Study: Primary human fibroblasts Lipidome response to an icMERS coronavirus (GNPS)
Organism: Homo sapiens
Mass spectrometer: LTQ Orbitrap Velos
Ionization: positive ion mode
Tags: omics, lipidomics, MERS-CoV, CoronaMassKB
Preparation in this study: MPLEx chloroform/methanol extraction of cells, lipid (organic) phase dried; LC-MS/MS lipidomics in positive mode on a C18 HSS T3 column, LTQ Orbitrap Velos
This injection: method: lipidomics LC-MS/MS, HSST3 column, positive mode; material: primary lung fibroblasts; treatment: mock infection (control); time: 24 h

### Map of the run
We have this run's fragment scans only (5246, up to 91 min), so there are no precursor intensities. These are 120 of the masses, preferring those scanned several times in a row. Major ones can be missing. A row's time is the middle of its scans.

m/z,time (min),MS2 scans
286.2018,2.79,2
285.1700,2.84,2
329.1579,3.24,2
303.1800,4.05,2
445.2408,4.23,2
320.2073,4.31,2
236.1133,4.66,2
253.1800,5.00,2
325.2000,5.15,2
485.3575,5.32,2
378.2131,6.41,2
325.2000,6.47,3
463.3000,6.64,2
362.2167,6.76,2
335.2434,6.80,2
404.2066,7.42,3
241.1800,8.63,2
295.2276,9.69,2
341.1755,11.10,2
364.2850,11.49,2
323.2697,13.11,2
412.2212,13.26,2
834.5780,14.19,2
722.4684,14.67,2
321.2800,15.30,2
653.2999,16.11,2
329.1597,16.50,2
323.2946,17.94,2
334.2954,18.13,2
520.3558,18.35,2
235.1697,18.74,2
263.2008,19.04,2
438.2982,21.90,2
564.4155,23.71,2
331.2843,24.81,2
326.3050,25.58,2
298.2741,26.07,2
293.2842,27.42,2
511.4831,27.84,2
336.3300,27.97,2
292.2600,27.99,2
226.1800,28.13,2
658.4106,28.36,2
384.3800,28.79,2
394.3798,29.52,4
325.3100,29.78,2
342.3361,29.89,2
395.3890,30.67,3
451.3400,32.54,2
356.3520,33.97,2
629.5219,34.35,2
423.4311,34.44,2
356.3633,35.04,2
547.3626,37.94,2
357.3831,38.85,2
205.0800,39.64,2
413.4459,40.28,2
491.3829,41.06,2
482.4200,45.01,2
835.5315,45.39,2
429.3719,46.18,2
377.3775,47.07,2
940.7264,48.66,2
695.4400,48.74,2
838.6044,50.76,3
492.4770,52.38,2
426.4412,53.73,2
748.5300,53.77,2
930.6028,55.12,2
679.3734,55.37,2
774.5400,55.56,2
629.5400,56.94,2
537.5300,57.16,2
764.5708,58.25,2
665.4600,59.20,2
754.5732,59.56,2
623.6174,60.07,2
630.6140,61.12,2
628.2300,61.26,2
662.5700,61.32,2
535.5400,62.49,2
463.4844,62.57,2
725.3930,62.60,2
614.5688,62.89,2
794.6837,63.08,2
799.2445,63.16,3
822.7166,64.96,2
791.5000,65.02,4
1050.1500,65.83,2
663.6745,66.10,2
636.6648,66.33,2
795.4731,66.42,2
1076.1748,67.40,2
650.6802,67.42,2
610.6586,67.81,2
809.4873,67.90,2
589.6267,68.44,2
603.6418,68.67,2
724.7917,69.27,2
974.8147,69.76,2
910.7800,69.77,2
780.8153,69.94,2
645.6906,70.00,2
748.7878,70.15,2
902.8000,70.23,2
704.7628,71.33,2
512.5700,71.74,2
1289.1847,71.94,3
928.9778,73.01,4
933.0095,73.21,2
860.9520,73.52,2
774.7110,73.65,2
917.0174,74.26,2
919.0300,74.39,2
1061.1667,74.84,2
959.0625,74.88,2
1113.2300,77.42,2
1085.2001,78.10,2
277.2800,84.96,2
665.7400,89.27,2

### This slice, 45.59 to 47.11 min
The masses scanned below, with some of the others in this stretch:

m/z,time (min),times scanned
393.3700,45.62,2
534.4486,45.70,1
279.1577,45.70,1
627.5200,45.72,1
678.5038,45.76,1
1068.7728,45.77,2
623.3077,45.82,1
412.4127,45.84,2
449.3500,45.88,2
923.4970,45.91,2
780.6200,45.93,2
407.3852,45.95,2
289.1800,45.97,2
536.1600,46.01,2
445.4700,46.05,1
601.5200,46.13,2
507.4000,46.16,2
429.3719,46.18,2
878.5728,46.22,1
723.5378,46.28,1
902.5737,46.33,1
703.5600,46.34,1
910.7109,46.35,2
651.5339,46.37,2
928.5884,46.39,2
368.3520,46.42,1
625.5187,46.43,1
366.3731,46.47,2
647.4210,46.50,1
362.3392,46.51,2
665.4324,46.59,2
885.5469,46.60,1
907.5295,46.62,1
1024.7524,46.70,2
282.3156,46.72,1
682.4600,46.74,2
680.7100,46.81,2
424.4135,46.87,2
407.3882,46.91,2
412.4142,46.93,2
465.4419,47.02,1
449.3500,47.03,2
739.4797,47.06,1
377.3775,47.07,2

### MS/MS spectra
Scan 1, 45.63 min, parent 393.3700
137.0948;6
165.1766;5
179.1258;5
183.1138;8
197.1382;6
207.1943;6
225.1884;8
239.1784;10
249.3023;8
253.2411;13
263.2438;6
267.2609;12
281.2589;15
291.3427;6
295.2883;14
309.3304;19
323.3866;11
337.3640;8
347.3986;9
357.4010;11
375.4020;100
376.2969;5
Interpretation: Ion formula probably C26H49O2+. This scan alone may not settle the call. Some main peaks are unassigned, so the spectrum may be mixed.

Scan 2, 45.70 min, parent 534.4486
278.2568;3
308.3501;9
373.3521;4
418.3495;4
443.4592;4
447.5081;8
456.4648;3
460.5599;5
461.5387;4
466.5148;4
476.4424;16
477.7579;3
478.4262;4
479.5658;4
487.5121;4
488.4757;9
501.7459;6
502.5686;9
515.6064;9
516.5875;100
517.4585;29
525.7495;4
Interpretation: Ion formula probably C33H60NO4+. This scan alone may not settle the call.

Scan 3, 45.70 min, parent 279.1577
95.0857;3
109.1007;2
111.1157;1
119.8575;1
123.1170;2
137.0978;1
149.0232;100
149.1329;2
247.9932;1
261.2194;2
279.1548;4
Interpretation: [M+H]+ of C16H22O4; a weak lead is Dibutyl phthalate, CCCCOC(=O)c1ccccc1C(=O)OCCCC or something close to it. Estimated probability 0.52. Class: Benzene and substituted derivatives.
Fragment ions:
149.0232 C8H5O3+

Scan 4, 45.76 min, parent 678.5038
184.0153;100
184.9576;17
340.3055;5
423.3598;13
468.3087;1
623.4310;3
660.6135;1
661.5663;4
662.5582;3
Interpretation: Ion formula probably C36H73NO8P+. This scan alone may not settle the call. Estimated probability 0.86.
Fragment ions:
423.3598 C23H52O4P+
184.0153 C7H7NO3P+

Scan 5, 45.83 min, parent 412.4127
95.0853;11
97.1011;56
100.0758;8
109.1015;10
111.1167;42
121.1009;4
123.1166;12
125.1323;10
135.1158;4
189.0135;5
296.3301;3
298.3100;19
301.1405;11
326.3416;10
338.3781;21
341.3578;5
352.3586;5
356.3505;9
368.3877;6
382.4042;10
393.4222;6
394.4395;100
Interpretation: Ion formula probably C26H54NO2+. Another ion of the same compound would help confirm this. Estimated probability 0.56.
Fragment ions:
382.4042 C25H52NO+ loss of CH2O
368.3877 C24H50NO+ loss of C2H4O
356.3505 C22H46NO2+ loss of C4H8
352.3586 C23H46NO+ loss of C3H8O
338.3781 C23H48N+ loss of C3H6O2
326.3416 C21H44NO+ loss of C5H10O
298.3100 C19H40NO+
135.1158 C10H15+
125.1323 C9H17+
123.1166 C9H15+
121.1009 C9H13+
111.1167 C8H15+
109.1015 C8H13+
97.1011 C7H13+
95.0853 C7H11+

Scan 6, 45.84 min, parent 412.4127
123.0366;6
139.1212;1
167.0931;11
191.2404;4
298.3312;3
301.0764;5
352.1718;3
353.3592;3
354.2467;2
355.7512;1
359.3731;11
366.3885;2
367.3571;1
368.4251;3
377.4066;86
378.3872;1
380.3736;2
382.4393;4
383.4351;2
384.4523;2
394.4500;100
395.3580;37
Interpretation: Ion formula probably C26H54NO2+. This scan alone may not settle the call. Some main peaks are unassigned, so the spectrum may be mixed.

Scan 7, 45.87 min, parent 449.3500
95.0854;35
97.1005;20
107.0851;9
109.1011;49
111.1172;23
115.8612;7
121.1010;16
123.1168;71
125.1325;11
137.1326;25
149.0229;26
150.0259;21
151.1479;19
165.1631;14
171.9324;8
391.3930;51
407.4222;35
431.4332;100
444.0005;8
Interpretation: Small ions: 151.1479 C11H19+, 137.1326 C10H17+, 125.1325 C9H17+, 123.1168 C9H15+, 121.1010 C9H13+, 111.1172 C8H15+, 109.1011 C8H13+, 97.1005 C7H13+, 95.0854 C7H11+. Formula: undetermined. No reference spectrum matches.

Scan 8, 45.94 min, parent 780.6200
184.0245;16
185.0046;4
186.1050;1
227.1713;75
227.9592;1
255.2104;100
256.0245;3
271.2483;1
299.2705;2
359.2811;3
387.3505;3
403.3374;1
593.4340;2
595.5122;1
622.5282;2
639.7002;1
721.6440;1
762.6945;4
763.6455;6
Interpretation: C42H86NO11+; most likely C42H82O11 as [M+NH4]+. No structure assigned. This scan alone may not settle the call. Estimated probability 0.90.
Fragment ions:
255.2104 C19H27+
184.0245 C7H6NO5+
Chance of each structure for C42H82O11 [M+NH4]+:
CCCCCCCCCCCCCC(=O)OCCOCCOCCOCCOCCOCCOCCOCCOC(=O)CCCCCCCCCCC (in silico), p=0.17
something else, p=0.83

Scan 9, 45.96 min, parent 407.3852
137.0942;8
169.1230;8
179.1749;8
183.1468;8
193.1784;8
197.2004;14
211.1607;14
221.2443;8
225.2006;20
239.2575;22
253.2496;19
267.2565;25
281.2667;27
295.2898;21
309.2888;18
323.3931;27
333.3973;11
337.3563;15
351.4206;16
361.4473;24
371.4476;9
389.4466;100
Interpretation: Composition C27H51O2+; not identified further. This scan alone may not settle the call. Some main peaks are unassigned, so the spectrum may be mixed.

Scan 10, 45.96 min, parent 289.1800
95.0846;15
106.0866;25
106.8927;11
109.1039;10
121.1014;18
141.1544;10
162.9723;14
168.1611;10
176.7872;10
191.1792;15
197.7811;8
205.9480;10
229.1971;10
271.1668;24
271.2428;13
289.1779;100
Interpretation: Ion formula probably C18H25O3+.

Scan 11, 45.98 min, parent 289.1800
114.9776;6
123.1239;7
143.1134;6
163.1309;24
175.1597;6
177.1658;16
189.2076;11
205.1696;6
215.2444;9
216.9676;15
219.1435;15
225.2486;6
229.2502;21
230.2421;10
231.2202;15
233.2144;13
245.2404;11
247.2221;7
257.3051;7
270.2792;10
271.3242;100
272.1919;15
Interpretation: Ion formula probably C18H25O3+. This scan alone may not settle the call. Some main peaks are unassigned, so the spectrum may be mixed.

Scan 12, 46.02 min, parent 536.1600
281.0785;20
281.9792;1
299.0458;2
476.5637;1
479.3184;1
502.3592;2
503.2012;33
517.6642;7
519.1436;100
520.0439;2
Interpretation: Reads as siloxane background ion. This scan alone may not settle the call. Estimated probability 0.93.

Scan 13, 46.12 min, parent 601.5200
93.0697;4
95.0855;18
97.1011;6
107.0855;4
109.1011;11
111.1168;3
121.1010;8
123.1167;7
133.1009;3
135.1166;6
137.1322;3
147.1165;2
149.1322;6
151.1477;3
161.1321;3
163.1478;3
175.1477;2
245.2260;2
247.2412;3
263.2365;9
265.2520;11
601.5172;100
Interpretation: C39H69O4+; most likely C39H70O5 as [M+H-H2O]+. No structure assigned. Estimated probability 0.84.
Fragment ions:
601.5172 C39H69O4+ (precursor)
265.2520 C18H33O+
263.2365 C18H31O+
247.2412 C18H31+
245.2260 C18H29+
175.1477 C13H19+
163.1478 C12H19+
161.1321 C12H17+
151.1477 C11H19+
149.1322 C11H17+
147.1165 C11H15+
137.1322 C10H17+
135.1166 C10H15+
133.1009 C10H13+
123.1167 C9H15+
121.1010 C9H13+
111.1168 C8H15+
109.1011 C8H13+
107.0855 C8H11+
97.1011 C7H13+
95.0855 C7H11+
93.0697 C7H9+

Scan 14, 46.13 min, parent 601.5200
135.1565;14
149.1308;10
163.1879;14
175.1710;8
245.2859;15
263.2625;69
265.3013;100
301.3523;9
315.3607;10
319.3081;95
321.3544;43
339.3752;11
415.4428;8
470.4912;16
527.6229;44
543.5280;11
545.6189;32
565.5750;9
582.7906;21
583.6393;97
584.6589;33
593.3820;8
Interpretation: Ion formula probably C39H69O4+. This scan alone may not settle the call.

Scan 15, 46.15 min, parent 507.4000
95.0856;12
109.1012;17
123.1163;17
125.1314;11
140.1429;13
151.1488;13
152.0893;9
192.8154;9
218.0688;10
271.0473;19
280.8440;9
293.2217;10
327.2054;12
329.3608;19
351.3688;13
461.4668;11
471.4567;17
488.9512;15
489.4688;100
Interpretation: Small ions: 151.1488 C11H19+, 140.1429 C9H18N+, 125.1314 C9H17+, 109.1012 C8H13+, 95.0856 C7H11+. Formula: undetermined. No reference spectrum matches.

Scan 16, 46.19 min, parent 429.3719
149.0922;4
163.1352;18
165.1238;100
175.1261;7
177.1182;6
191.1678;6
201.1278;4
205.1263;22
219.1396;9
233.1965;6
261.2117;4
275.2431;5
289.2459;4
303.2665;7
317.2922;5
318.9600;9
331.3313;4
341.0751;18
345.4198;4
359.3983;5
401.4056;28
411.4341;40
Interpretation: Composition C29H49O2+; not identified further. This scan alone may not settle the call. Some main peaks are unassigned, so the spectrum may be mixed.

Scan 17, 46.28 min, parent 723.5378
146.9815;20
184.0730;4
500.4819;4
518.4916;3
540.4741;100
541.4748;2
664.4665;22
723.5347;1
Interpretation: Probably SM 34:2;O2, C39H77N2O6P, as [M+Na]+. This scan alone may not settle the call. Estimated probability 0.84.
Fragment ions:
723.5347 C39H77N2NaO6P+ (precursor)
664.4665 C36H68NNaO6P+ loss of C3H9N
146.9815 C2H5NaO4P+

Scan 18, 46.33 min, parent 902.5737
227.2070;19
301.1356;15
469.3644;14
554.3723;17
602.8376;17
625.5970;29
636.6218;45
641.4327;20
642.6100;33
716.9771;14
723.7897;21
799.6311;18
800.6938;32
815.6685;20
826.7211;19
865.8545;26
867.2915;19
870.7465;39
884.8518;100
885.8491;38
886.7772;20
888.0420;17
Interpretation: Ion formula probably C47H85NO13P+. Another ion of the same compound would help confirm this. Some main peaks are unassigned, so the spectrum may be mixed.

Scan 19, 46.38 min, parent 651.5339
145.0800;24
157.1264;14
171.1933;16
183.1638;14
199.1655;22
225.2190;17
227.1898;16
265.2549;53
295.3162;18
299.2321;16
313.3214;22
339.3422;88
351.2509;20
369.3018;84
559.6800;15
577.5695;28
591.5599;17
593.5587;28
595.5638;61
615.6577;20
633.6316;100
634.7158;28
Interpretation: Ion formula probably C43H71O4+. This scan alone may not settle the call.

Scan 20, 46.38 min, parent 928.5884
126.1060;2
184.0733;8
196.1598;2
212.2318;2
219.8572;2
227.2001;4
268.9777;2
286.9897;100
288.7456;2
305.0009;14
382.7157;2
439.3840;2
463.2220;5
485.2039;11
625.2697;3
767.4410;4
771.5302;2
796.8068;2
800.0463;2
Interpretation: A weak lead: PI 40:6, C49H83O13P, [M+NH4]+. This scan alone may not settle the call. Estimated probability 0.64.
Fragment ions:
184.0733 C5H15NO4P+

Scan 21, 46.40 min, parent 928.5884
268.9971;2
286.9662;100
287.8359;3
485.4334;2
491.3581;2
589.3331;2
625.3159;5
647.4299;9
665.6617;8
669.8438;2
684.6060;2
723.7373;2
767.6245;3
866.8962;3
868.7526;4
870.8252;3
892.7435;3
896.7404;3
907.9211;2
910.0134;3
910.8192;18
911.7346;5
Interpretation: Ion formula probably C49H87NO13P+.

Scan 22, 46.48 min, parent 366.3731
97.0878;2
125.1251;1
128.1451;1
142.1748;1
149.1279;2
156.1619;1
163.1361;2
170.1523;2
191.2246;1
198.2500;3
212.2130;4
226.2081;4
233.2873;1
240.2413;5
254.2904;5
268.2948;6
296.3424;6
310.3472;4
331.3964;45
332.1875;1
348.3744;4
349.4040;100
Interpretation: Composition C24H48NO+; not identified further. This scan alone may not settle the call. Some main peaks are unassigned, so the spectrum may be mixed.

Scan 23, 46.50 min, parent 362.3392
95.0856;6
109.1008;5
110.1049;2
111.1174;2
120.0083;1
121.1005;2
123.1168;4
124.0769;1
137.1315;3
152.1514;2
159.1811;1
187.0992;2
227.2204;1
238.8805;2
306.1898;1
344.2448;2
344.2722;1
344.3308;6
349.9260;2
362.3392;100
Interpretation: Ion formula probably C24H44NO+. Estimated probability 0.70.
Fragment ions:
362.3392 C24H44NO+ (precursor)
344.3308 C24H42N+ loss of H2O
137.1315 C10H17+
124.0769 C7H10NO+
123.1168 C9H15+
121.1005 C9H13+
111.1174 C8H15+
109.1008 C8H13+
95.0856 C7H11+

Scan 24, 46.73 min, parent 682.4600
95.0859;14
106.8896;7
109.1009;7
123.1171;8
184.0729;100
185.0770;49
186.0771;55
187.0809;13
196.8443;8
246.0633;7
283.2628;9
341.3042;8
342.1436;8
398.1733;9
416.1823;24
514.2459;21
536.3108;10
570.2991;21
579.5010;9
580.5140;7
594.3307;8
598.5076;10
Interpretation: Small ions: 123.1171 C9H15+, 109.1009 C8H13+, 95.0859 C7H11+. Formula: undetermined. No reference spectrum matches.

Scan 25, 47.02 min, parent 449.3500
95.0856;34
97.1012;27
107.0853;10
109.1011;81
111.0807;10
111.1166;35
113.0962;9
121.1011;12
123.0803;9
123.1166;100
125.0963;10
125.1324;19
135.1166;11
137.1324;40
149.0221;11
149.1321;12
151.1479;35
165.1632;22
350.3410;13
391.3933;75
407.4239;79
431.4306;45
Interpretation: Small ions: 151.1479 C11H19+, 137.1324 C10H17+, 135.1166 C10H15+, 125.1324 C9H17+, 123.1166 C9H15+, 121.1011 C9H13+, 111.1166 C8H15+, 109.1011 C8H13+, 107.0853 C8H11+, 97.1012 C7H13+, 95.0856 C7H11+. Formula: undetermined. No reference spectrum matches.

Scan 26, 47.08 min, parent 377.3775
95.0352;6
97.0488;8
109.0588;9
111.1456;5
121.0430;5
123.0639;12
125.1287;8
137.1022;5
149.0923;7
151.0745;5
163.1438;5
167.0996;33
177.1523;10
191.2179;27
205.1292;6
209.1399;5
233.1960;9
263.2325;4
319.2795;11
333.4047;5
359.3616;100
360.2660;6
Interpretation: Ion formula probably C26H49O+. This scan alone may not settle the call.

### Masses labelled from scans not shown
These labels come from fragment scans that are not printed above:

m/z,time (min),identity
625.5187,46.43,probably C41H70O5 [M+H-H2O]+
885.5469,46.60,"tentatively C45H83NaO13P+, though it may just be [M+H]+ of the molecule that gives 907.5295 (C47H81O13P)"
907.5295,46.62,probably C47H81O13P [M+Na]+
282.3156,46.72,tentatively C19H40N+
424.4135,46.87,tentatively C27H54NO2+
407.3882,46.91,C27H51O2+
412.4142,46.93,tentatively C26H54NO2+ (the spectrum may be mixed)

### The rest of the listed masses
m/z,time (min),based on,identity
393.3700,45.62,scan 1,tentatively C26H49O2+ (the spectrum may be mixed)
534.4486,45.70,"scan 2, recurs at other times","tentatively C33H60NO4+ (perhaps background, or a peak's tail)"
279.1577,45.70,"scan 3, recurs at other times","tentatively Dibutyl phthalate or an isomer, C16H22O4 [M+H]+, usually a lab contaminant (perhaps background, or a peak's tail)"
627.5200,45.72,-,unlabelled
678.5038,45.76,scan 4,tentatively C36H73NO8P+
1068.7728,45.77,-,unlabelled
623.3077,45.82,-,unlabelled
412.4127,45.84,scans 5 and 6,tentatively C26H54NO2+
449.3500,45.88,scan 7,unlabelled
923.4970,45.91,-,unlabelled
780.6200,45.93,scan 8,probably C42H82O11 [M+NH4]+
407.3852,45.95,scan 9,probably C27H51O2+ (the spectrum may be mixed)
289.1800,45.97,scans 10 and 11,tentatively C18H25O3+
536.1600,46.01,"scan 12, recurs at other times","probably a siloxane background ion (perhaps background, or a peak's tail)"
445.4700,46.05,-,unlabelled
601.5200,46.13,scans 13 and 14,probably C39H70O5 [M+H-H2O]+
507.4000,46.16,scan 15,unlabelled
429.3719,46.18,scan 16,probably C29H49O2+ (the spectrum may be mixed)
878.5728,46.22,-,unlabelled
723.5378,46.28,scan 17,"likely SM 34:2;O2, C39H77N2O6P [M+Na]+"
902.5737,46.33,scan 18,tentatively C47H85NO13P+ (the spectrum may be mixed)
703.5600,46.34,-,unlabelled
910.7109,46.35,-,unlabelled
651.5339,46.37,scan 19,tentatively C43H71O4+
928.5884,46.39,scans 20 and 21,"tentatively PI 40:6, C49H83O13P [M+NH4]+"
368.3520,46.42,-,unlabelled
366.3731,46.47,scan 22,probably C24H48NO+ (the spectrum may be mixed)
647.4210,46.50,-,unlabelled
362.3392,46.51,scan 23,tentatively C24H44NO+
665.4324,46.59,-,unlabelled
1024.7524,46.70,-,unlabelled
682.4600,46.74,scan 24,unlabelled
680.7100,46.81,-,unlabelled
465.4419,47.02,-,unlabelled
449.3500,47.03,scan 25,unlabelled
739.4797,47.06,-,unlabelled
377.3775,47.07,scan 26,tentatively C26H49O+